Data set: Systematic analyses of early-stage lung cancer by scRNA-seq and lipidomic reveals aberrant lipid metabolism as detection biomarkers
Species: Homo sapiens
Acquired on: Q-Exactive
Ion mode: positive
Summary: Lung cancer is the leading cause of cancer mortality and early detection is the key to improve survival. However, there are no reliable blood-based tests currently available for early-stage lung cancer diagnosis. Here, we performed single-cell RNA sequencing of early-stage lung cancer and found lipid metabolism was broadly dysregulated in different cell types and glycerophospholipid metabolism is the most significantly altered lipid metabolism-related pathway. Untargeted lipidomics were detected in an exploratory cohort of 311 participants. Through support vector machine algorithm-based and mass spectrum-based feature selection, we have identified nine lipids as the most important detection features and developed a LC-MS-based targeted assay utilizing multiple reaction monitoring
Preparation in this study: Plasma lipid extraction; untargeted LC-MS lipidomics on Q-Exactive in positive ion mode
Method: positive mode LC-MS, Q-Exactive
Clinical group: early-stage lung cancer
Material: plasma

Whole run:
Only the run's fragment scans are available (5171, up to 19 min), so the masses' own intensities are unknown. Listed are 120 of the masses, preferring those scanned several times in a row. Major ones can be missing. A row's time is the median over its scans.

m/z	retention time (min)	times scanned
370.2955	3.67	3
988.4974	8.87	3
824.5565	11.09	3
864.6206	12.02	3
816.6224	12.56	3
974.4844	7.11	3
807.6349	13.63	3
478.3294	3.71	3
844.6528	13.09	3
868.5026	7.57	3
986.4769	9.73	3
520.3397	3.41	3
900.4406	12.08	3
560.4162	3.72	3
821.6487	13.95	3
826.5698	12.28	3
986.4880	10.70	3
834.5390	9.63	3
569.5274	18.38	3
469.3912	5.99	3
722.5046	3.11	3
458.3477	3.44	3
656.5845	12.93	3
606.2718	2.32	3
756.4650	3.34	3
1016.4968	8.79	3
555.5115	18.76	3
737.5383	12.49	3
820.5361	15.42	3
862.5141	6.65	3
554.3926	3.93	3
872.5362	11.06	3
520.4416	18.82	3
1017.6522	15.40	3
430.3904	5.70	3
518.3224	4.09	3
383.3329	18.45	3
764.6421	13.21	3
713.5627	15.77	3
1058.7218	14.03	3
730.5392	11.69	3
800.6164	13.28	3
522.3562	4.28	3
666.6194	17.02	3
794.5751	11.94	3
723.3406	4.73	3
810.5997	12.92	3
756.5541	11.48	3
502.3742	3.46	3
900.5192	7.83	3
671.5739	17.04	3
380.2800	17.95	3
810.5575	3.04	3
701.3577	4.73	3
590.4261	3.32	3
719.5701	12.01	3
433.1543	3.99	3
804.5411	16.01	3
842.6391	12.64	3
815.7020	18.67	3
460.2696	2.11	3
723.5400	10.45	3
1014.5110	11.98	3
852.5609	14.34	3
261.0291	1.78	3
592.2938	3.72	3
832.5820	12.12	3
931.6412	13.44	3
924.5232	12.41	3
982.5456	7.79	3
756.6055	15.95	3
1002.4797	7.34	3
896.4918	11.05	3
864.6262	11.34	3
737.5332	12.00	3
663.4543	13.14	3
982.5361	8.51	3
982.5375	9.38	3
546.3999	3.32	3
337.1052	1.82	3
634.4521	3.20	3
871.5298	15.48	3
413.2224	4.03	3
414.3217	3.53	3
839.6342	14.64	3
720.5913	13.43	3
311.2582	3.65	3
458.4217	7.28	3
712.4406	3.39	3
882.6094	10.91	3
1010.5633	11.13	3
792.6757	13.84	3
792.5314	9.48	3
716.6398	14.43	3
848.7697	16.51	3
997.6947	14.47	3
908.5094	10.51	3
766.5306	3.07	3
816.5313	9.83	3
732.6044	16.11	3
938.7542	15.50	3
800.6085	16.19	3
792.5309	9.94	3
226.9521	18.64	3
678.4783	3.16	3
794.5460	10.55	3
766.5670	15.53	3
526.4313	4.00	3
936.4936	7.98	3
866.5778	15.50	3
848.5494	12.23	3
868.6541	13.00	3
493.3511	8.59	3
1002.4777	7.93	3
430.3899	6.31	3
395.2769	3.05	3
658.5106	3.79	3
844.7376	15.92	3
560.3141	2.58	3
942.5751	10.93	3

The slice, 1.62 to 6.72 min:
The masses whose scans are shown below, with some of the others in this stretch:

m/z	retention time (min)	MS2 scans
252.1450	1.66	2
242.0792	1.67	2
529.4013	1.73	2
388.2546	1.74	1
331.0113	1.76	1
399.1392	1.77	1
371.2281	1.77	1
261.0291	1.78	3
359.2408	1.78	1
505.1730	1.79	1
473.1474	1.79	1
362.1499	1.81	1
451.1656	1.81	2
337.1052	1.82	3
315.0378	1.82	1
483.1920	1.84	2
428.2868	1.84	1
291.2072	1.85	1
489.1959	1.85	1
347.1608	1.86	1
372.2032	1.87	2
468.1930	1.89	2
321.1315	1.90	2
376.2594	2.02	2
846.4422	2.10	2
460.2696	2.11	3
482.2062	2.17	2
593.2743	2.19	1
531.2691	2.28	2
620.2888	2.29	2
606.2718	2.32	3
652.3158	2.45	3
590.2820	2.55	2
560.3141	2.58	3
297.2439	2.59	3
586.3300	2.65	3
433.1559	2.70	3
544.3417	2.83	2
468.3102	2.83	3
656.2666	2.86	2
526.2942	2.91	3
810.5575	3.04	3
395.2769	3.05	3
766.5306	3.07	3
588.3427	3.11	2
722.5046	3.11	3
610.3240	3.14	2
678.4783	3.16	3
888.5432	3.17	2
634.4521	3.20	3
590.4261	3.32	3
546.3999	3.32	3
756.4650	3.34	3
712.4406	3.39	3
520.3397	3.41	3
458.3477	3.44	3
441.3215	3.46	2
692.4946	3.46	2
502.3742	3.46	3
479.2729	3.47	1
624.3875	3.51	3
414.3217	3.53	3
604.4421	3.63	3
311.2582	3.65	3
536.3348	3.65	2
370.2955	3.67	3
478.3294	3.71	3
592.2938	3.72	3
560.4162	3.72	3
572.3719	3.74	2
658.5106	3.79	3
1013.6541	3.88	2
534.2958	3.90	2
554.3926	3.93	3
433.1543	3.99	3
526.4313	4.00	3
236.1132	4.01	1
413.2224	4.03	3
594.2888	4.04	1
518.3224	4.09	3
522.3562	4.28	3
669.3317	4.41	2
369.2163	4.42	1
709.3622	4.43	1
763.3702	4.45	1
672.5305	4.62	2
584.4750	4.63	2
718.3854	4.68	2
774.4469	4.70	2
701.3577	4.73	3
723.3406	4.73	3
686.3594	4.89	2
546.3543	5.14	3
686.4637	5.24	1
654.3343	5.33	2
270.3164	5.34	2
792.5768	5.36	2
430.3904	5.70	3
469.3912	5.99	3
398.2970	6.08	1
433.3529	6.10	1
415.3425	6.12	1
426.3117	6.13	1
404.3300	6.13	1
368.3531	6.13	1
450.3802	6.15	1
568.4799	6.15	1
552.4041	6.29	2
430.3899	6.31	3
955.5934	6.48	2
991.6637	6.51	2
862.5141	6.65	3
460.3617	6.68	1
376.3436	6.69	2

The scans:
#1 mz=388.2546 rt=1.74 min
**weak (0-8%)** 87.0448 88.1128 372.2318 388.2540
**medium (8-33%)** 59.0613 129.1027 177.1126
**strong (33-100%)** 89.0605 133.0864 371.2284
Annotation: Likely Octaethylene glycol, OCCOCCOCCOCCOCCOCCOCCOCCO (C16H34O9, [M+NH4]+). Estimated probability 0.89. Likely class: Organooxygen compounds.
Fragment ions:
  87.0448 = C4H7O2+
  89.0605 = C4H9O2+ from *CCOCCO
  133.0864 = C6H13O3+ from *CCOCCOCCO
  177.1126 = C8H17O4+ from *CCOCCOCCOCCO
  371.2284 = C16H35O9+ (loss of NH3)
  388.2540 = C16H38NO9+ precursor
Ranked candidates for C16H34O9 [M+NH4]+:
  Octaethylene glycol, OCCOCCOCCOCCOCCOCCOCCOCCO (89%)
  other (11%)

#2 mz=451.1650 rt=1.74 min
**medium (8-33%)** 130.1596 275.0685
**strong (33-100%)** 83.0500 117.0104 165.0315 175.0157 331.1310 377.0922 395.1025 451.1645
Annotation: Ion formula probably C19H33O8P2+. Estimated probability 0.61.
Fragment ions:
  83.0500 = C5H7O+
  165.0315 = C5H10O4P+
  175.0157 = C6H8O4P+
  377.0922 = C15H23O7P2+ (loss of C4H10O)
  395.1025 = C15H25O8P2+ (loss of C4H8)
  451.1645 = C19H33O8P2+ precursor

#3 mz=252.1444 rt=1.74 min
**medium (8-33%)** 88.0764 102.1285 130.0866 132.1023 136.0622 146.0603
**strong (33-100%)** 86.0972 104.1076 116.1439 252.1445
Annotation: By mass alone: 116.1439 C7H18N+, 104.1076 C5H14NO+, 102.1285 C6H16N+, 88.0764 C4H10NO+, 86.0972 C5H12N+. Formula candidates: C10H22NO6+ 0.61.

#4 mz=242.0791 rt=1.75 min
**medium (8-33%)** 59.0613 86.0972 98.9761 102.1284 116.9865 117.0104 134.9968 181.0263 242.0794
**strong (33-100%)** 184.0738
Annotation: Ion formula probably C7H17NO6P+. Estimated probability 0.75.
Fragment ions:
  86.0972 = C5H12N+
  102.1284 = C6H16N+
  181.0263 = C5H10O5P+ (loss of C2H7NO)
  242.0794 = C7H17NO6P+ precursor
Ranked candidates for C7H17NO6P [M+H]+:
  C[N+](C)(C)CCOP(=O)(O)OCC(=O)O (38%)
  other (62%)

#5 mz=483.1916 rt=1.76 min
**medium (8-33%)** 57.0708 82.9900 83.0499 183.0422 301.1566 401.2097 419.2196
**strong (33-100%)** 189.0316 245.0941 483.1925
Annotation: Reads as metal adduct ion. Estimated probability 0.58.

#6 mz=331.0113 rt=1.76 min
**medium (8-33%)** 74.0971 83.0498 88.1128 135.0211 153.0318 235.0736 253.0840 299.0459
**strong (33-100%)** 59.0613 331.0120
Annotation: Ion formula probably C7H18KO8P2+. Another ion of the same compound would help confirm this.

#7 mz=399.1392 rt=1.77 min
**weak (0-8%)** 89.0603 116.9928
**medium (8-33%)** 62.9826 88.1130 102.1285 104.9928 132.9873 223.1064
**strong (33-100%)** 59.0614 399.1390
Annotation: Neutral losses: C6H8O6 to 223.1064. By mass alone: 102.1285 C6H16N+, 89.0603 C4H9O2+, 88.1130 C5H14N+, 59.0614 C2H7N2+. Formula candidates: C17H23N2O9+ 0.25.

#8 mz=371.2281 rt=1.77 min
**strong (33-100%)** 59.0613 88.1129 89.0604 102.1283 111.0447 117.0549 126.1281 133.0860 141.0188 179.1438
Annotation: Appears at about the same time as scan 1, and the two masses fit one molecule, C16H34O9, as [M+NH4]+ there and [M+H]+ here. That would make the ion C16H35O9+.
Fragment ions:
  89.0604 = C4H9O2+
  111.0447 = C6H7O2+
  117.0549 = C5H9O3+
  133.0860 = C6H13O3+
  141.0188 = C6H5O4+
  179.1438 = C12H19O+

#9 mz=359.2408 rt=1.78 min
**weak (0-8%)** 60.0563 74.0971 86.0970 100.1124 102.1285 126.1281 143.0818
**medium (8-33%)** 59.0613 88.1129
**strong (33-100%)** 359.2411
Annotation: Composition C17H36NaO6+; not identified further. Another ion of the same compound would help confirm this.

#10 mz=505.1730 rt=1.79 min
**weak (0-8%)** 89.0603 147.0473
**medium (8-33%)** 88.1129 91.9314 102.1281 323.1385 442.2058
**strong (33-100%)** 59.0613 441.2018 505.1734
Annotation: By mass alone: 102.1281 C6H16N+, 88.1129 C5H14N+, 59.0613 C2H7N2+.

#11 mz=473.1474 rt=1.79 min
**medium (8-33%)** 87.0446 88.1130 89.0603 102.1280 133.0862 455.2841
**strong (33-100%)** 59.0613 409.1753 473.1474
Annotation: By mass alone: 102.1280 C6H16N+, 89.0603 C4H9O2+, 88.1130 C5H14N+, 87.0446 C4H7O2+, 59.0613 C2H7N2+.

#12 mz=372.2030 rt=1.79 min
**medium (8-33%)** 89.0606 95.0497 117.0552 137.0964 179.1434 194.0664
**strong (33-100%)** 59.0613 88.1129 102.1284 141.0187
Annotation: Ion formula probably C18H30NO7+. Estimated probability 0.68.
Fragment ions:
  89.0606 = C4H9O2+
  95.0497 = C6H7O+
  117.0552 = C5H9O3+
  137.0964 = C9H13O+
  141.0187 = C6H5O4+
  179.1434 = C12H19O+
  194.0664 = C6H12NO6+

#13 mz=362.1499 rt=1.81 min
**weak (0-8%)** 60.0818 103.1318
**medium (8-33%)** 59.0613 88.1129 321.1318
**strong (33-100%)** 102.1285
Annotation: By mass alone: 102.1285 C6H16N+, 88.1129 C5H14N+, 59.0613 C2H7N2+. Formula candidates: C21H20N3O3+ 0.48.

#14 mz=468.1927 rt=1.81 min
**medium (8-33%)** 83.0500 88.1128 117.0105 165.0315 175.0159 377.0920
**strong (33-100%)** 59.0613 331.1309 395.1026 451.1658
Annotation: Neutral losses: NH3 to 451.1658. By mass alone: 88.1128 C5H14N+, 59.0613 C2H7N2+. Formula candidates: C21H31N3O7P+ 0.11.

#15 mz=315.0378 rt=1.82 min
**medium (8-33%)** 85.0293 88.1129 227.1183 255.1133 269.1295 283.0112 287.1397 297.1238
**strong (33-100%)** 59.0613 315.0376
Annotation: Ion formula probably C7H18NaO8P2+. This scan alone may not settle the call.

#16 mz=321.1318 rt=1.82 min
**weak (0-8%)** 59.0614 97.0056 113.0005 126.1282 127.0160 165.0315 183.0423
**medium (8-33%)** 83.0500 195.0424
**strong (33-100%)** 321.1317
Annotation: Composition C15H22NaO6+; not identified further. Another ion of the same compound would help confirm this.

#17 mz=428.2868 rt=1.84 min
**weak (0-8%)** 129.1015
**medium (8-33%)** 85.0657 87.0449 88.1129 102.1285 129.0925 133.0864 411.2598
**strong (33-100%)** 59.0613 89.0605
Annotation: Ion formula probably C19H42NO9+. Estimated probability 0.86.
Fragment ions:
  85.0657 = C5H9O+
  87.0449 = C4H7O2+
  89.0605 = C4H9O2+
  129.0925 = C7H13O2+
  133.0864 = C6H13O3+
  411.2598 = C19H39O9+ (loss of NH3)

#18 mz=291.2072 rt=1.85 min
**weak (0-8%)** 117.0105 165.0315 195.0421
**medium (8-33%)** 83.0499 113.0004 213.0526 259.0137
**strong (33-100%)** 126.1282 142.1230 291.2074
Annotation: Likely formula C17H26N2O2 ([M+H]+, ion C17H27N2O2+). Estimated probability 0.82.
Fragment ions:
  83.0499 = C5H7O+
  126.1282 = C8H16N+
  142.1230 = C8H16NO+
  291.2074 = C17H27N2O2+ precursor

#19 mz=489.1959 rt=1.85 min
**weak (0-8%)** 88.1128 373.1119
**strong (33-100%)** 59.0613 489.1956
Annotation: Composition C20H34NaO12+; not identified further. Another ion of the same compound would help confirm this.

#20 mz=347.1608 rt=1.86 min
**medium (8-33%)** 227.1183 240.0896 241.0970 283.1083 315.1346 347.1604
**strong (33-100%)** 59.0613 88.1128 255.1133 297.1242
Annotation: Likely formula C18H22N2O5 ([M+H]+, ion C18H23N2O5+). This scan alone may not settle the call. Estimated probability 0.88.
Fragment ions:
  59.0613 = C2H7N2+
  88.1128 = C5H14N+
  227.1183 = C14H15N2O+
  240.0896 = C11H14NO5+
  241.0970 = C14H13N2O2+
  255.1133 = C15H15N2O2+ (loss of C3H8O3)
  283.1083 = C16H15N2O3+
  297.1242 = C17H17N2O3+
  315.1346 = C17H19N2O4+ (loss of CH4O)
  347.1604 = C18H23N2O5+ precursor

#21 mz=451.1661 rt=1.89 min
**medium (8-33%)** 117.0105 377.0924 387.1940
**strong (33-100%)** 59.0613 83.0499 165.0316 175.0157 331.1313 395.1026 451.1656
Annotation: Ion formula probably C19H33O8P2+. Estimated probability 0.61.
Fragment ions:
  83.0499 = C5H7O+
  165.0316 = C5H10O4P+
  175.0157 = C6H8O4P+
  377.0924 = C15H23O7P2+ (loss of C4H10O)
  395.1026 = C15H25O8P2+ (loss of C4H8)
  451.1656 = C19H33O8P2+ precursor

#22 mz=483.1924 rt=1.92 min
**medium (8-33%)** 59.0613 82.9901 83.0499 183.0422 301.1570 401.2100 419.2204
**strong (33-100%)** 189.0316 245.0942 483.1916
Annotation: Reads as metal adduct ion. Estimated probability 0.58.

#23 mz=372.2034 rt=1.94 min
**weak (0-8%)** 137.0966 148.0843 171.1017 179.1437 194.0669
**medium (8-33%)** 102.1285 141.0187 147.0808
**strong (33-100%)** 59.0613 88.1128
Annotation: Ion formula probably C18H30NO7+. This scan alone may not settle the call. Estimated probability 0.78.
Fragment ions:
  137.0966 = C9H13O+
  141.0187 = C6H5O4+
  147.0808 = C10H11O+
  171.1017 = C9H15O3+
  179.1437 = C12H19O+
  194.0669 = C6H12NO6+

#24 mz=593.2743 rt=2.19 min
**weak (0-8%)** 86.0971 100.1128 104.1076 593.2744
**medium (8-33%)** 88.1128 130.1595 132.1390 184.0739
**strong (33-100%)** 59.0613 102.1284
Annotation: Ion formula probably C36H41N4S2+. This scan alone may not settle the call. Estimated probability 0.61.
Fragment ions:
  59.0613 = C2H7N2+
  86.0971 = C5H12N+
  88.1128 = C5H14N+
  100.1128 = C6H14N+
  102.1284 = C6H16N+
  130.1595 = C8H20N+
  593.2744 = C36H41N4S2+ precursor

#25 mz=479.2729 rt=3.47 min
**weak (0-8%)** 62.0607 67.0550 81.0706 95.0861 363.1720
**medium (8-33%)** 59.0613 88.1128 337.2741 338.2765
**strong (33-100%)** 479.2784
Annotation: By mass alone: 95.0861 C7H11+, 88.1128 C5H14N+, 81.0706 C6H9+, 67.0550 C5H7+, 62.0607 C2H8NO+, 59.0613 C2H7N2+.

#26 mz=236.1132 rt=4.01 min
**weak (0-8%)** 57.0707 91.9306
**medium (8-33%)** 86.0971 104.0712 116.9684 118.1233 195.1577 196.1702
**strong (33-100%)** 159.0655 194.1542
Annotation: Ion formula probably C9H18NO6+. Estimated probability 0.72.
Fragment ions:
  57.0707 = C4H9+
  159.0655 = C7H11O4+ (loss of C2H7NO2)

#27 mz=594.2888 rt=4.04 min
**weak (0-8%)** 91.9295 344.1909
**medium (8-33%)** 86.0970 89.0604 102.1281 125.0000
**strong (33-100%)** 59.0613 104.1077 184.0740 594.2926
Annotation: By mass alone: 104.1077 C5H14NO+, 102.1281 C6H16N+, 89.0604 C4H9O2+, 86.0970 C5H12N+, 59.0613 C2H7N2+.

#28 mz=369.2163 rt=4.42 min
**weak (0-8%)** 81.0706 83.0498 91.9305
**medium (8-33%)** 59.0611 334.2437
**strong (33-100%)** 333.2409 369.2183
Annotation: Likely formula C19H35ClO3 ([M+Na]+, ion C19H35ClNaO3+). Estimated probability 0.92.
Fragment ions:
  81.0706 = C6H9+
  83.0498 = C5H7O+
  333.2409 = C19H34NaO3+ (loss of HCl)
  369.2183 = C19H35ClNaO3+ precursor

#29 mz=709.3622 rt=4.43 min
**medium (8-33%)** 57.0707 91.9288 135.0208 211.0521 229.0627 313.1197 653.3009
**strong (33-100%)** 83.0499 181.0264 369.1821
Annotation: Neutral losses: C4H8 to 653.3009. By mass alone: 57.0707 C4H9+.

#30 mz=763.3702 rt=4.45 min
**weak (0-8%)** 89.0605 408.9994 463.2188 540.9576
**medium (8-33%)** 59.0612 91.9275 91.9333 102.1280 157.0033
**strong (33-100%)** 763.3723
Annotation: By mass alone: 102.1280 C6H16N+, 89.0605 C4H9O2+, 59.0612 C2H7N2+.

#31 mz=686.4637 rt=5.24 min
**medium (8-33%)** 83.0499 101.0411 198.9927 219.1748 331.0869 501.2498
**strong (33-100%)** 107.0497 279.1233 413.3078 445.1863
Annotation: Likely formula C40H60O8 ([M+NH4]+, ion C40H64NO8+). Estimated probability 0.93. Likely class: Benzene and substituted derivatives.
Fragment ions:
  83.0499 = C5H7O+
  107.0497 = C7H7O+
  219.1748 = C15H23O+
  279.1233 = C15H19O5+
  413.3078 = C27H41O3+
  445.1863 = C24H29O8+
  501.2498 = C28H37O8+
Ranked candidates for C40H60O8 [M+NH4]+:
  CC(C)(C)c1cc(CCC(=O)OCC2(COC(=O)CCc3cc(C(C)(C)C)c(O)c(C(C)(C)C)c3)COCOC2)cc(C(C)(C)C)c1O (in silico) (18%)
  CC(COC=O)(COC(=O)CCc1cc(C(C)(C)C)c(O)c(C(C)(C)C)c1)COC(=O)CCc1cc(C(C)(C)C)c(O)c(C(C)(C)C)c1 (3%)
  other (79%)

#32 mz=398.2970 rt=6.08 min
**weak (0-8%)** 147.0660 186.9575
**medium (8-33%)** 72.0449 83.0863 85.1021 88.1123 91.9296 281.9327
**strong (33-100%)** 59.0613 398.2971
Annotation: By mass alone: 88.1123 C5H14N+, 85.1021 C6H13+, 83.0863 C6H11+, 72.0449 C3H6NO+, 59.0613 C2H7N2+.

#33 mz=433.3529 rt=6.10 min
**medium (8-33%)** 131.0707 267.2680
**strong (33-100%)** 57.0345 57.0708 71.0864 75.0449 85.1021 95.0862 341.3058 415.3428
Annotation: Tentatively 3-(2,3-Dihydroxypropoxy)-2-hydroxypropyl stearate, CCCCCCCCCCCCCCCCCC(=O)OCC(O)COCC(O)CO or a related isomer (C24H48O6, [M+H]+). Estimated probability 0.58. Likely class: Glycerolipids.
Fragment ions:
  57.0345 = C3H5O+
  57.0708 = C4H9+
  71.0864 = C5H11+
  75.0449 = C3H7O2+
  85.1021 = C6H13+
  95.0862 = C7H11+
  131.0707 = C6H11O3+
  267.2680 = C18H35O+
  341.3058 = C21H41O3+ (loss of C3H8O3)
  415.3428 = C24H47O5+ (loss of H2O)

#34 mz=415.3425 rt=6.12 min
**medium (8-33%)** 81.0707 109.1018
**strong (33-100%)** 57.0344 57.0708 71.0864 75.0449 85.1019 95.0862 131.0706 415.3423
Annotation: Comes out with scan 33, and together they fit one molecule, C24H48O6, as [M+H]+ there and [M+H-H2O]+ here. So this ion is probably C24H47O5+.
Fragment ions:
  57.0344 = C3H5O+
  57.0708 = C4H9+
  71.0864 = C5H11+
  75.0449 = C3H7O2+
  81.0707 = C6H9+
  85.1019 = C6H13+
  95.0862 = C7H11+
  109.1018 = C8H13+
  131.0706 = C6H11O3+
  415.3423 = C24H47O5+ precursor
Ranked candidates for C24H48O6 [M+H-H2O]+:
  3-(2,3-Dihydroxypropoxy)-2-hydroxypropyl stearate, CCCCCCCCCCCCCCCCCC(=O)OCC(O)COCC(O)CO (11%)
  [2-(2,3-dihydroxypropoxy)-3-hydroxypropyl] octadecanoate, CCCCCCCCCCCCCCCCCC(=O)OCC(CO)OCC(O)CO (3%)
  other (86%)

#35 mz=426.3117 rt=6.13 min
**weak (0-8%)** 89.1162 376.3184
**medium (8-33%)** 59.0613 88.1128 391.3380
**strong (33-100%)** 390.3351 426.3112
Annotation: Neutral losses: HCl to 390.3351. By mass alone: 88.1128 C5H14N+, 59.0613 C2H7N2+.

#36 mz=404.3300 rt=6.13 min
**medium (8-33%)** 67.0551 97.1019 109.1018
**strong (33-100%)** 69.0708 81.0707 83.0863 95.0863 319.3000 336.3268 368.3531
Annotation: Ion formula probably C23H47ClNO2+. Estimated probability 0.52.
Fragment ions:
  67.0551 = C5H7+
  69.0708 = C5H9+
  81.0707 = C6H9+
  83.0863 = C6H11+
  95.0863 = C7H11+
  97.1019 = C7H13+
  109.1018 = C8H13+
  336.3268 = C22H42NO+
  368.3531 = C23H46NO2+ (loss of HCl)

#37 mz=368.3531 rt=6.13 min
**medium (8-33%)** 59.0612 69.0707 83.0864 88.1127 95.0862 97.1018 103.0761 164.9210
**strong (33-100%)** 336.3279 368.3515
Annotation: Likely formula C23H45NO2 ([M+H]+, ion C23H46NO2+). This scan alone may not settle the call. Estimated probability 0.86.
Fragment ions:
  69.0707 = C5H9+
  83.0864 = C6H11+
  88.1127 = C5H14N+
  95.0862 = C7H11+
  97.1018 = C7H13+
  103.0761 = C5H11O2+
  336.3279 = C22H42NO+ (loss of CH4O)
  368.3515 = C23H46NO2+ precursor

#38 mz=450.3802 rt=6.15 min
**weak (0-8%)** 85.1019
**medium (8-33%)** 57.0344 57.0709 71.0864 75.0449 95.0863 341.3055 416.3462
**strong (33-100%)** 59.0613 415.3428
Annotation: Appears at about the same time as scan 33, and together they fit one molecule, C24H48O6, as [M+H]+ there and [M+NH4]+ here. The ion is then C24H52NO6+.
Fragment ions:
  57.0344 = C3H5O+
  57.0709 = C4H9+
  71.0864 = C5H11+
  75.0449 = C3H7O2+
  85.1019 = C6H13+
  95.0863 = C7H11+
  341.3055 = C21H41O3+
  415.3428 = C24H47O5+ (loss of H2O + NH3)
Ranked candidates for C24H48O6 [M+NH4]+:
  3-(2,3-Dihydroxypropoxy)-2-hydroxypropyl stearate, CCCCCCCCCCCCCCCCCC(=O)OCC(O)COCC(O)CO (33%)
  CCCCCCCCCCCCCCCCCC(=O)OC(CO)COCC(O)CO (4%)
  CC(C)CCCCCCCCCCCCCCC(=O)OCC(O)COCC(O)CO (3%)
  other (60%)

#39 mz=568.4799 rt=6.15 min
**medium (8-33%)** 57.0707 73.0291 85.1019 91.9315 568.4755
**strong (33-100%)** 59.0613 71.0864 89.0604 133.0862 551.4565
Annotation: Tentatively CCCCCCCCCCCCCCCCOCCOCCOCCOCCOCCOCCOCCO or a related isomer (C30H62O8, [M+NH4]+). Estimated probability 0.61.
Fragment ions:
  57.0707 = C4H9+
  71.0864 = C5H11+
  73.0291 = C3H5O2+
  85.1019 = C6H13+
  551.4565 = C30H63O8+ (loss of NH3)
  568.4755 = C30H66NO8+ precursor

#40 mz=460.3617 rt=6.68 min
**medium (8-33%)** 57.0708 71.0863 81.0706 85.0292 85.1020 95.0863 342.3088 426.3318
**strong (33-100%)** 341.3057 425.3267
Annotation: Ion formula probably C25H50NO6+.
Fragment ions:
  57.0708 = C4H9+
  71.0863 = C5H11+
  81.0706 = C6H9+
  85.0292 = C4H5O2+
  85.1020 = C6H13+
  95.0863 = C7H11+
  341.3057 = C21H41O3+
  425.3267 = C25H45O5+ (loss of H2O + NH3)

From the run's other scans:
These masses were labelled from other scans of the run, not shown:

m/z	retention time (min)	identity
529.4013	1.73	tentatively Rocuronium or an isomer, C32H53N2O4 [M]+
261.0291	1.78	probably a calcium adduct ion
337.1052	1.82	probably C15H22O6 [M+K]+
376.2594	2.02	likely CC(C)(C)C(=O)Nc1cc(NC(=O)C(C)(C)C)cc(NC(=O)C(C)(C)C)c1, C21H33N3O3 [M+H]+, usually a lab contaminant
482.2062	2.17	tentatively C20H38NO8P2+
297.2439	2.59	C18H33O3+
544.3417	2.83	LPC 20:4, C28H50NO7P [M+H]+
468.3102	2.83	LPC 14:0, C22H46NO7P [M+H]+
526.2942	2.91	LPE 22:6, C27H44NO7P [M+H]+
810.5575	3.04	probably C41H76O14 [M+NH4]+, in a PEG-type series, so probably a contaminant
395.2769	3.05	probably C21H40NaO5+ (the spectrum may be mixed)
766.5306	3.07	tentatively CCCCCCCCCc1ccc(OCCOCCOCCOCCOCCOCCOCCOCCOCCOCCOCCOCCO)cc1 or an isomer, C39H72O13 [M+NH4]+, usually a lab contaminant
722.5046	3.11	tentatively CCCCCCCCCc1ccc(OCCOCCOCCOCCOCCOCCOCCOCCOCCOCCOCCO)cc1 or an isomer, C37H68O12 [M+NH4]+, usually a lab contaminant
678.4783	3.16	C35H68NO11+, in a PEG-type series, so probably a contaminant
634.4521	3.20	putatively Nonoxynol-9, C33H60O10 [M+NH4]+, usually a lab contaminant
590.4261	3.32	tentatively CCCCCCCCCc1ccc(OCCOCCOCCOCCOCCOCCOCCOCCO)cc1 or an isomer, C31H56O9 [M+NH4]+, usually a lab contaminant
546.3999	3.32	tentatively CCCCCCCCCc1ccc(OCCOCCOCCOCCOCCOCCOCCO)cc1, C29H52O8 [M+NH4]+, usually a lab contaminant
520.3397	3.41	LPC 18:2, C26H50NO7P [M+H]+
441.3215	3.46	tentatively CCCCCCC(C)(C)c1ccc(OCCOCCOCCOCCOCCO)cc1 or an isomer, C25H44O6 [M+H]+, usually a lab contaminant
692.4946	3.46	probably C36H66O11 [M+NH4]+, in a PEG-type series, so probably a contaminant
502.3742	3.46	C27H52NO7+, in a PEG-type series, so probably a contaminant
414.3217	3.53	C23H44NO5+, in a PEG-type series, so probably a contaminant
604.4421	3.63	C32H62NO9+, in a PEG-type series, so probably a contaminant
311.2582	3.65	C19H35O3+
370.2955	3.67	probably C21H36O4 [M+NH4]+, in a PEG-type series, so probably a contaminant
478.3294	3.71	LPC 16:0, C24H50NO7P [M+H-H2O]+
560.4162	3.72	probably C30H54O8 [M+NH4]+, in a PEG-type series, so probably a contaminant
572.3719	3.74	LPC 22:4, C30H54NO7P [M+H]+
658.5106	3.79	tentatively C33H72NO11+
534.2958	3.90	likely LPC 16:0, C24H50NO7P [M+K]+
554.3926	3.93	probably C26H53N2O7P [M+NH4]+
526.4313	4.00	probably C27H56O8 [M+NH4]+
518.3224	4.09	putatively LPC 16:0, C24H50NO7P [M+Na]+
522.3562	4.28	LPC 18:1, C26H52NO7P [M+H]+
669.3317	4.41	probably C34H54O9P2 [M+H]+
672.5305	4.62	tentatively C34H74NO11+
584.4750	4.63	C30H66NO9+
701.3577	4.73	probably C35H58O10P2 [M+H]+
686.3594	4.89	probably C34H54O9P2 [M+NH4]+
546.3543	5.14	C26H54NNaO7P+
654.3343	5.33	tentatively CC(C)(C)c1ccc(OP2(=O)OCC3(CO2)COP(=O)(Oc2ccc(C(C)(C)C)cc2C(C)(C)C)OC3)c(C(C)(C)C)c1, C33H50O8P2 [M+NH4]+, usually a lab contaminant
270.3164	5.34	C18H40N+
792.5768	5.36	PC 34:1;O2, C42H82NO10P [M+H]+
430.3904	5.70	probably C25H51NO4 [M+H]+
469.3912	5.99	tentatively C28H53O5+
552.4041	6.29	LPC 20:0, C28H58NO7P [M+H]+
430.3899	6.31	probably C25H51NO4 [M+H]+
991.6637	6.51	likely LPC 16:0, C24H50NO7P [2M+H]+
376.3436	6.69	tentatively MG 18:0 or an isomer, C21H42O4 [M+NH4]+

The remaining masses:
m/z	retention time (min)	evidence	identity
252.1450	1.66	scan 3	unassigned
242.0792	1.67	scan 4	tentatively C7H17NO6P+
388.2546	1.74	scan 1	likely Octaethylene glycol, C16H34O9 [M+NH4]+, usually a lab contaminant
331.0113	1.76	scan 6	tentatively C7H18KO8P2+
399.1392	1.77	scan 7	unassigned
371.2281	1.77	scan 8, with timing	probably [M+H]+ of the molecule that gives 388.2546 (likely Octaethylene glycol), usually a lab contaminant
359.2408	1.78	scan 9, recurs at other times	probably C17H36NaO6+ (perhaps background, or a peak's tail)
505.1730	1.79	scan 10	unassigned
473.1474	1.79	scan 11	unassigned
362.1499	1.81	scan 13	unassigned
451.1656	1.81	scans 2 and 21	tentatively C19H33O8P2+
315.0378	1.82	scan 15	tentatively C7H18NaO8P2+
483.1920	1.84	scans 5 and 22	probably a metal adduct ion
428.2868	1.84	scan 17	tentatively C19H42NO9+
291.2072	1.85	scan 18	probably C17H26N2O2 [M+H]+
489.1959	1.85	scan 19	probably C20H34NaO12+
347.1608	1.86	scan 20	probably C18H22N2O5 [M+H]+
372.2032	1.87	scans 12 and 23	tentatively C18H30NO7+
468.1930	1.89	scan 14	unassigned
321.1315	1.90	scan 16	probably C15H22NaO6+
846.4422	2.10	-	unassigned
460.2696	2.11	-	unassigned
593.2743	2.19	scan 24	tentatively C36H41N4S2+
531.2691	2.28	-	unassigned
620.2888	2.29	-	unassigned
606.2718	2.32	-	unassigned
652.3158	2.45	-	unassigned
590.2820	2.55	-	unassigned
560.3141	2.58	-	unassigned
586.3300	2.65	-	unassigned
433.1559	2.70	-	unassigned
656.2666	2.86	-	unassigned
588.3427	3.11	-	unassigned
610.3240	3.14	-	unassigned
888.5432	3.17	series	probably a PEG-type polymer or detergent, one of a series 44.026 Da apart in neutral mass
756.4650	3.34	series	probably a PEG-type polymer or detergent, one of a series 44.026 Da apart in neutral mass
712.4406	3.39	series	probably a PEG-type polymer or detergent, one of a series 44.026 Da apart in neutral mass
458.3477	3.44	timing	probably [M+NH4]+ of the molecule that gives 441.3215 (tentatively CCCCCCC(C)(C)c1ccc(OCCOCCOCCOCCOCCO)cc1 or an isomer), usually a lab contaminant
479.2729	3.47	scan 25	unassigned
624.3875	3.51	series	probably a PEG-type polymer or detergent, one of a series 44.026 Da apart in neutral mass
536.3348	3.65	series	probably a PEG-type polymer or detergent, one of a series 44.026 Da apart in neutral mass
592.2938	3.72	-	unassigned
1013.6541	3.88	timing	probably [2M+Na]+ of the molecule that gives 534.2958 (likely LPC 16:0)
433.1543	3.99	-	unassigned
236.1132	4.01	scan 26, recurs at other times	tentatively C9H18NO6+ (perhaps background, or a peak's tail)
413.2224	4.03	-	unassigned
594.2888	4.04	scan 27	unassigned
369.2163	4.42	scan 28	probably C19H35ClO3 [M+Na]+
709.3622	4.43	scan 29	unassigned
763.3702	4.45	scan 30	unassigned
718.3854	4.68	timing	probably [M+NH4]+ of the molecule that gives 701.3577 (C35H58O10P2)
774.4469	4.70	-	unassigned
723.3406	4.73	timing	probably [M+Na]+ of the molecule that gives 701.3577 (C35H58O10P2)
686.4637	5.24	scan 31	probably C40H60O8 [M+NH4]+
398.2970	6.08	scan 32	unassigned
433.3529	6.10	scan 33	tentatively 3-(2,3-Dihydroxypropoxy)-2-hydroxypropyl stearate or an isomer, C24H48O6 [M+H]+, usually a lab contaminant
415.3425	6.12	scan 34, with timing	probably [M+H-H2O]+ of the molecule that gives 433.3529 (C24H48O6), usually a lab contaminant
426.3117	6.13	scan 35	unassigned
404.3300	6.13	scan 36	tentatively C23H47ClNO2+
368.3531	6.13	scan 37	probably C23H45NO2 [M+H]+
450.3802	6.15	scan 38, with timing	probably [M+NH4]+ of the molecule that gives 433.3529 (C24H48O6), usually a lab contaminant
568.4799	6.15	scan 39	tentatively CCCCCCCCCCCCCCCCOCCOCCOCCOCCOCCOCCOCCO or an isomer, C30H62O8 [M+NH4]+, usually a lab contaminant
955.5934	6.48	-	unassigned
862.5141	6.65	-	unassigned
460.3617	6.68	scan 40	tentatively C25H50NO6+

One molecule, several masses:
- At 1.74 min, 2 masses probably come from one molecule, likely Octaethylene glycol (C16H34O9), usually a lab contaminant: 388.2546 [M+NH4]+ and 371.2281 [M+H]+.
- At 3.46 min, 2 masses probably come from one molecule, tentatively CCCCCCC(C)(C)c1ccc(OCCOCCOCCOCCOCCO)cc1 or an isomer (C25H44O6), usually a lab contaminant: 441.3215 [M+H]+ and 458.3477 [M+NH4]+.
- At 3.90 min, 2 masses probably come from one molecule, likely LPC 16:0 (C24H50NO7P): 534.2958 [M+K]+ and 1013.6541 [2M+Na]+.
- At 4.73 min, 3 masses probably come from one molecule, C35H58O10P2: 701.3577 [M+H]+, 723.3406 [M+Na]+ and 718.3854 [M+NH4]+.
- At 6.10 min, 3 masses probably come from one molecule, tentatively 3-(2,3-Dihydroxypropoxy)-2-hydroxypropyl stearate or an isomer (C24H48O6), usually a lab contaminant: 433.3529 [M+H]+, 450.3802 [M+NH4]+ and 415.3425 [M+H-H2O]+.